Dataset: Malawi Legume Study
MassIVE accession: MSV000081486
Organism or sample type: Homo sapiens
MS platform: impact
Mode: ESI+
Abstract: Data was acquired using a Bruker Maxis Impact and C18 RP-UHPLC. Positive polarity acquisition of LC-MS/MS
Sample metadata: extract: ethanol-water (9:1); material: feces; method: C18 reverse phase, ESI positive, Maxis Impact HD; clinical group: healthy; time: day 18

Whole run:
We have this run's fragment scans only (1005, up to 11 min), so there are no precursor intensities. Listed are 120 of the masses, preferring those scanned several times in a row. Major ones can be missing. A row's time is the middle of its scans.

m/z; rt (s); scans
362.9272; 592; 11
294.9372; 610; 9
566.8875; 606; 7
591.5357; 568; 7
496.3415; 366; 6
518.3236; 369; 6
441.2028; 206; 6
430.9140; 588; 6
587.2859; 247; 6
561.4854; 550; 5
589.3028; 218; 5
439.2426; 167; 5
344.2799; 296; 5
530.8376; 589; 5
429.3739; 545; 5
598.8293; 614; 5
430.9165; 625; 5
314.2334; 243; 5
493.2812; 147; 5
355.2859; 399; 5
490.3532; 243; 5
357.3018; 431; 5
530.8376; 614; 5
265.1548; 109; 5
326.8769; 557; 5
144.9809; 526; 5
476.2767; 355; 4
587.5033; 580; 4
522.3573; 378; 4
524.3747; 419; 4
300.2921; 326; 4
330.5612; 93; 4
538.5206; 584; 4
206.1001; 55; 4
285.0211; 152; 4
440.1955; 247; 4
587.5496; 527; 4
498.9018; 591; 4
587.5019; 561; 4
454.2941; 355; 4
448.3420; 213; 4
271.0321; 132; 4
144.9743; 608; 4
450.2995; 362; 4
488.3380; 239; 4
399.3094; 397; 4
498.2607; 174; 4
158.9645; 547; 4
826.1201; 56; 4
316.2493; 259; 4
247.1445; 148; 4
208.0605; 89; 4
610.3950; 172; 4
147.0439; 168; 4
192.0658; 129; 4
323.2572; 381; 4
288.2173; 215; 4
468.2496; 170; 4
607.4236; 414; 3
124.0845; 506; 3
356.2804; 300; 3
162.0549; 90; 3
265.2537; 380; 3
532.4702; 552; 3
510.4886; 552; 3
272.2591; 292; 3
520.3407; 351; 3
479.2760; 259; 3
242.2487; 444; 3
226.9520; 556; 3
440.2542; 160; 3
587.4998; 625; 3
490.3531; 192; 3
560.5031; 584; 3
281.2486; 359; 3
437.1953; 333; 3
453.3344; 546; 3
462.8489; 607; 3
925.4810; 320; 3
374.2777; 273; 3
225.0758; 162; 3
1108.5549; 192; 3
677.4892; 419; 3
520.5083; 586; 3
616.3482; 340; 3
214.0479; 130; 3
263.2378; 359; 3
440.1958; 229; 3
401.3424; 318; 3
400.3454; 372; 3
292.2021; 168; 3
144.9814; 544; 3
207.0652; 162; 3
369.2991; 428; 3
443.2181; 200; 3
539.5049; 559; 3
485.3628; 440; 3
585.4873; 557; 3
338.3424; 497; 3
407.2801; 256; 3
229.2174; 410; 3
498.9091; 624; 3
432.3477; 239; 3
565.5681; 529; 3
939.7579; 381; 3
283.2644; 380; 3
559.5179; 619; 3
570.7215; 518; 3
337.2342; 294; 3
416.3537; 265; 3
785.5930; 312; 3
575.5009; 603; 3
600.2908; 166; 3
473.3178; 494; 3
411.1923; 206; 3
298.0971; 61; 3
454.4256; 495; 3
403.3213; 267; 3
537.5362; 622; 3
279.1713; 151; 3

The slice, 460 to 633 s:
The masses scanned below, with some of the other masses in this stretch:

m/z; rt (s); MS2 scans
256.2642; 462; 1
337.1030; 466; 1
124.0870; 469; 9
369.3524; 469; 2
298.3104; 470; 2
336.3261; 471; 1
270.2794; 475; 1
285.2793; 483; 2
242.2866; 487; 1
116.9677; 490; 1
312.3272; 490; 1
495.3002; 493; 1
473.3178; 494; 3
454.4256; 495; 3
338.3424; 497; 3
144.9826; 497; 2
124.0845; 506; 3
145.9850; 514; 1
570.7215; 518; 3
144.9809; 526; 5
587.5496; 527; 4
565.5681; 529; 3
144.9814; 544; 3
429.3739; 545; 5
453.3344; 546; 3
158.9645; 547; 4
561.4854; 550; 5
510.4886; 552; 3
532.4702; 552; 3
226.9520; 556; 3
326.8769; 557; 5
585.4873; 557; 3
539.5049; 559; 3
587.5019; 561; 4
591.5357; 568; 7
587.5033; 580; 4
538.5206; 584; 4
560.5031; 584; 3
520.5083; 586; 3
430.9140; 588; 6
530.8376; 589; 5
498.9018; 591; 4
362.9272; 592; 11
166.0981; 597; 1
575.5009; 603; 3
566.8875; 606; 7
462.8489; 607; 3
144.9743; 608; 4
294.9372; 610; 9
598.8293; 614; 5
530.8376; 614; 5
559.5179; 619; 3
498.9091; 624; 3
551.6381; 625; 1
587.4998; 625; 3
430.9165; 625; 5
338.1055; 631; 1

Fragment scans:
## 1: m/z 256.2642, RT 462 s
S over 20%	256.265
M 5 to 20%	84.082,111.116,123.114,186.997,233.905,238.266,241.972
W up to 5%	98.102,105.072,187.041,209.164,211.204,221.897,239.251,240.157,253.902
Ion formula probably C16H34NO+. This scan alone may not settle the call.

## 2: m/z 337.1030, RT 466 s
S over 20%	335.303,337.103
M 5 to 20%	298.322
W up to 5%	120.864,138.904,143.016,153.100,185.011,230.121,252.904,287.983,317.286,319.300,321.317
Ion formula probably C18H18NaO5+. Another ion of the same compound would help confirm this.

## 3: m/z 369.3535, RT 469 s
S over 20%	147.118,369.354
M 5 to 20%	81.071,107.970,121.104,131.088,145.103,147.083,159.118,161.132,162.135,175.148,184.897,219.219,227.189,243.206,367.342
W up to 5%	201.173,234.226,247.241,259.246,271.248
Composition C27H45+; not identified further. This scan alone may not settle the call.

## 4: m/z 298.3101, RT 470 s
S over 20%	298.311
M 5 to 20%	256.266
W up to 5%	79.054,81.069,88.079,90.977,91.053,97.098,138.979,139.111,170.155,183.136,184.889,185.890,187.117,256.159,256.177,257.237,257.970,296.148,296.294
Ion C19H40NO+, likely [M+H]+ of C19H39NO; structure open.

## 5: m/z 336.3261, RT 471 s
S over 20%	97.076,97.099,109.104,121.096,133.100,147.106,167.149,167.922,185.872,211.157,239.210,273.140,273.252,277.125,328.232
Ion formula probably C22H42NO+. This scan alone may not settle the call. Much of the strong signal is not assigned to this ion.

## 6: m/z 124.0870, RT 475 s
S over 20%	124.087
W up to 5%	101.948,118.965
Ion formula probably C6H10N3+. This scan alone may not settle the call.

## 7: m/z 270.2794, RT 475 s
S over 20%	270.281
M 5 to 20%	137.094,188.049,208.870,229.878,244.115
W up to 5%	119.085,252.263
Ion formula probably C17H36NO+. This scan alone may not settle the call.

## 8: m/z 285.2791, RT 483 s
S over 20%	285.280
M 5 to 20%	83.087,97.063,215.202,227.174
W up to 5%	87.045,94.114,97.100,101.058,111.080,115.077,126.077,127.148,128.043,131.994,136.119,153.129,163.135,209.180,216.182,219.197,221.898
Ion formula probably C18H37O2+.

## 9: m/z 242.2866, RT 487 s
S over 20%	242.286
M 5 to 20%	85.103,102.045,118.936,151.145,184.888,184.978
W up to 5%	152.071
Ion formula probably C16H36N+. This scan alone may not settle the call.

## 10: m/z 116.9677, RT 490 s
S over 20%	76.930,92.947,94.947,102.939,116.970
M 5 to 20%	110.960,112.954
Likely inorganic or metal-containing ion. (p = 0.80)

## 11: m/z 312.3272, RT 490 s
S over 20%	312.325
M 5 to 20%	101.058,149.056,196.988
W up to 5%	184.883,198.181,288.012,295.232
Ion formula probably C20H42NO+. This scan alone may not settle the call.

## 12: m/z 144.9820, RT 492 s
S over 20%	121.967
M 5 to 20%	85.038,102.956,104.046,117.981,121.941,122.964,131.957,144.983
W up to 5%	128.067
Likely inorganic or metal-containing ion. (p = 0.80)

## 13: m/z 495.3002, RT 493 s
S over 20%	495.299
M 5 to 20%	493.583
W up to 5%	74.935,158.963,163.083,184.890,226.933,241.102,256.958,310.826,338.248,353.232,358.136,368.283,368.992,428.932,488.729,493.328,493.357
Composition C29H45NaO3P+; not identified further. Another ion of the same compound would help confirm this.

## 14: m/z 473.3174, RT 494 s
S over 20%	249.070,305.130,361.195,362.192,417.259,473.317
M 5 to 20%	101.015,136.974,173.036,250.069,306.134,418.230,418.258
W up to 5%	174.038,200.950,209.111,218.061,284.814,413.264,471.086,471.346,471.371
Ion formula probably C29H46O3P+. This scan alone may not settle the call.

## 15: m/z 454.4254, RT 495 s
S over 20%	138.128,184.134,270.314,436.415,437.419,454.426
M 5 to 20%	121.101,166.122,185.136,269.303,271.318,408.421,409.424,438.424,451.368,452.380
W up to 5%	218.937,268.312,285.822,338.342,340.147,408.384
[M+H]+ of C28H55NO3; a weak lead is 10-(octadecylamino)-10-oxodecanoic acid, CCCCCCCCCCCCCCCCCCNC(=O)CCCCCCCCC(=O)O or something close to it. (p = 0.64).
Peak formulas, by exact mass:
- m/z 454.426 C28H56NO3+ (precursor)
- m/z 436.415 C28H54NO2+ loss of H2O
- m/z 408.421 C27H54NO+ loss of CH2O2
- m/z 338.342 C22H44NO+
- m/z 270.314 C18H40N+
- m/z 184.134 C10H18NO2+
- m/z 166.122 C10H16NO+
- m/z 138.128 C9H16N+
- m/z 121.101 C9H13+

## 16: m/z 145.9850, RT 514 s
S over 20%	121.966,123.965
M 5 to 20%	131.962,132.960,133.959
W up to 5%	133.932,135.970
Likely inorganic or metal-containing ion. (p = 0.80)

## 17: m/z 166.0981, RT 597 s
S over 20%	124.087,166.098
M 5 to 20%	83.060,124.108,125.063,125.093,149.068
Ion formula probably C8H12N3O+. This scan alone may not settle the call. (p = 0.58).
Peak formulas, by exact mass:
- m/z 166.098 C8H12N3O+ (precursor)
- m/z 124.087 C6H10N3+ loss of C2H2O
- m/z 83.060 C4H7N2+ loss of C4H5NO

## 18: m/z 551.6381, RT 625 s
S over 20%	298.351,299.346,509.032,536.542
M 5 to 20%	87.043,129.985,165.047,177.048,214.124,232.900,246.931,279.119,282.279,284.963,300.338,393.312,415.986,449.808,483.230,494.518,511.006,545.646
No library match. No confident formula. Low-mass fragments fit 87.043 C4H7O2+.

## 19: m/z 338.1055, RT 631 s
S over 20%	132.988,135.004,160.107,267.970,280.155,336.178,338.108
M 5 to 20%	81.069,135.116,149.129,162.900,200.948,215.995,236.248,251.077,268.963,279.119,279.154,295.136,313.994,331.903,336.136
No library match. No confident formula. Low-mass fragments fit 160.107 C6H14N3O2+.

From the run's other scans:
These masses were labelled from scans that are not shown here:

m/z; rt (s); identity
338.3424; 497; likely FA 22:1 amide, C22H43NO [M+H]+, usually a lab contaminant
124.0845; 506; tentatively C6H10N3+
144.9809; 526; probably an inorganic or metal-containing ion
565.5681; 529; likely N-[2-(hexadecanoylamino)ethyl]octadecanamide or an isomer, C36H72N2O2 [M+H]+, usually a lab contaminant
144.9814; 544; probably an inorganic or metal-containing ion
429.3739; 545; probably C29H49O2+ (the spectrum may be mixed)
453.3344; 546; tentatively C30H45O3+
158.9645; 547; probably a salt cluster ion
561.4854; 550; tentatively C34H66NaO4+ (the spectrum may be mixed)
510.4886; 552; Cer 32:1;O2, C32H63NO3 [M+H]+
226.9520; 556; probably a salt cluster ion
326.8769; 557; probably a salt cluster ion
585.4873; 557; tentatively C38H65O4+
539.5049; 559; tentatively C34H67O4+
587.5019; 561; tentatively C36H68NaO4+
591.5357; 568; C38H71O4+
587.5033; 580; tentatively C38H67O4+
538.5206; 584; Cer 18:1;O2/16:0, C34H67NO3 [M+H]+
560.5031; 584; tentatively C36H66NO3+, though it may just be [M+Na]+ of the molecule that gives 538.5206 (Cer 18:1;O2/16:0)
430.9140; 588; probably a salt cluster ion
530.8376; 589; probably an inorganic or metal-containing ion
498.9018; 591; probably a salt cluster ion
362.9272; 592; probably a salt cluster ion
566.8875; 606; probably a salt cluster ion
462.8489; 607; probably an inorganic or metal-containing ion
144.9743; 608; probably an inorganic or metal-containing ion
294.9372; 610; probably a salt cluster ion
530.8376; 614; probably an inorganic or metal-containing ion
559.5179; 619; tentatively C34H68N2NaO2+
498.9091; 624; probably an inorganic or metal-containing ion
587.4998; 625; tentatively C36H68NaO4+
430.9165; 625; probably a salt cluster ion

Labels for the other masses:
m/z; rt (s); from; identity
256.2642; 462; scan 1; tentatively C16H34NO+
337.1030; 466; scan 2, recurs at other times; tentatively C18H18NaO5+ (perhaps background, or a peak's tail)
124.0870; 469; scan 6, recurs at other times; tentatively C6H10N3+ (perhaps background, or a peak's tail)
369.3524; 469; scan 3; probably C27H45+
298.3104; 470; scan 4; probably C19H39NO [M+H]+
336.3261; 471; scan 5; tentatively C22H42NO+ (the spectrum may be mixed)
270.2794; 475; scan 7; tentatively C17H36NO+
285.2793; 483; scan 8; tentatively C18H37O2+
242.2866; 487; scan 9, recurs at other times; tentatively C16H36N+ (perhaps background, or a peak's tail)
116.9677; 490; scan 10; probably an inorganic or metal-containing ion
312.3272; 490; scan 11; tentatively C20H42NO+
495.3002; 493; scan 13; probably C29H45NaO3P+
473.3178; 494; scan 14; tentatively C29H46O3P+
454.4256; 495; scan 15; tentatively 10-(octadecylamino)-10-oxodecanoic acid or an isomer, C28H55NO3 [M+H]+, usually a lab contaminant
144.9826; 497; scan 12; probably an inorganic or metal-containing ion
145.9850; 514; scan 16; probably an inorganic or metal-containing ion
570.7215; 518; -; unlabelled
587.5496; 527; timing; probably [M+Na]+ of the molecule that gives 565.5681 (likely N-[2-(hexadecanoylamino)ethyl]octadecanamide or an isomer), usually a lab contaminant
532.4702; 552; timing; probably [M+Na]+ of the molecule that gives 510.4886 (Cer 32:1;O2)
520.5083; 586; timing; probably [M+H-H2O]+ of the molecule that gives 538.5206 (Cer 18:1;O2/16:0)
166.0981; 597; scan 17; tentatively C8H12N3O+
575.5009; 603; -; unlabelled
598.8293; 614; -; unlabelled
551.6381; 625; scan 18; unlabelled
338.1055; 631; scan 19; unlabelled

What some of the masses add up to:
- At 529 s, 2 masses probably come from one molecule, likely N-[2-(hexadecanoylamino)ethyl]octadecanamide or an isomer (C36H72N2O2), usually a lab contaminant: 565.5681 [M+H]+ and 587.5496 [M+Na]+.
- At 552 s, 2 masses probably come from one molecule, Cer 32:1;O2 (C32H63NO3): 510.4886 [M+H]+ and 532.4702 [M+Na]+.
- At 584 s, 2 masses probably come from one molecule, Cer 18:1;O2/16:0 (C34H67NO3): 538.5206 [M+H]+ and 520.5083 [M+H-H2O]+.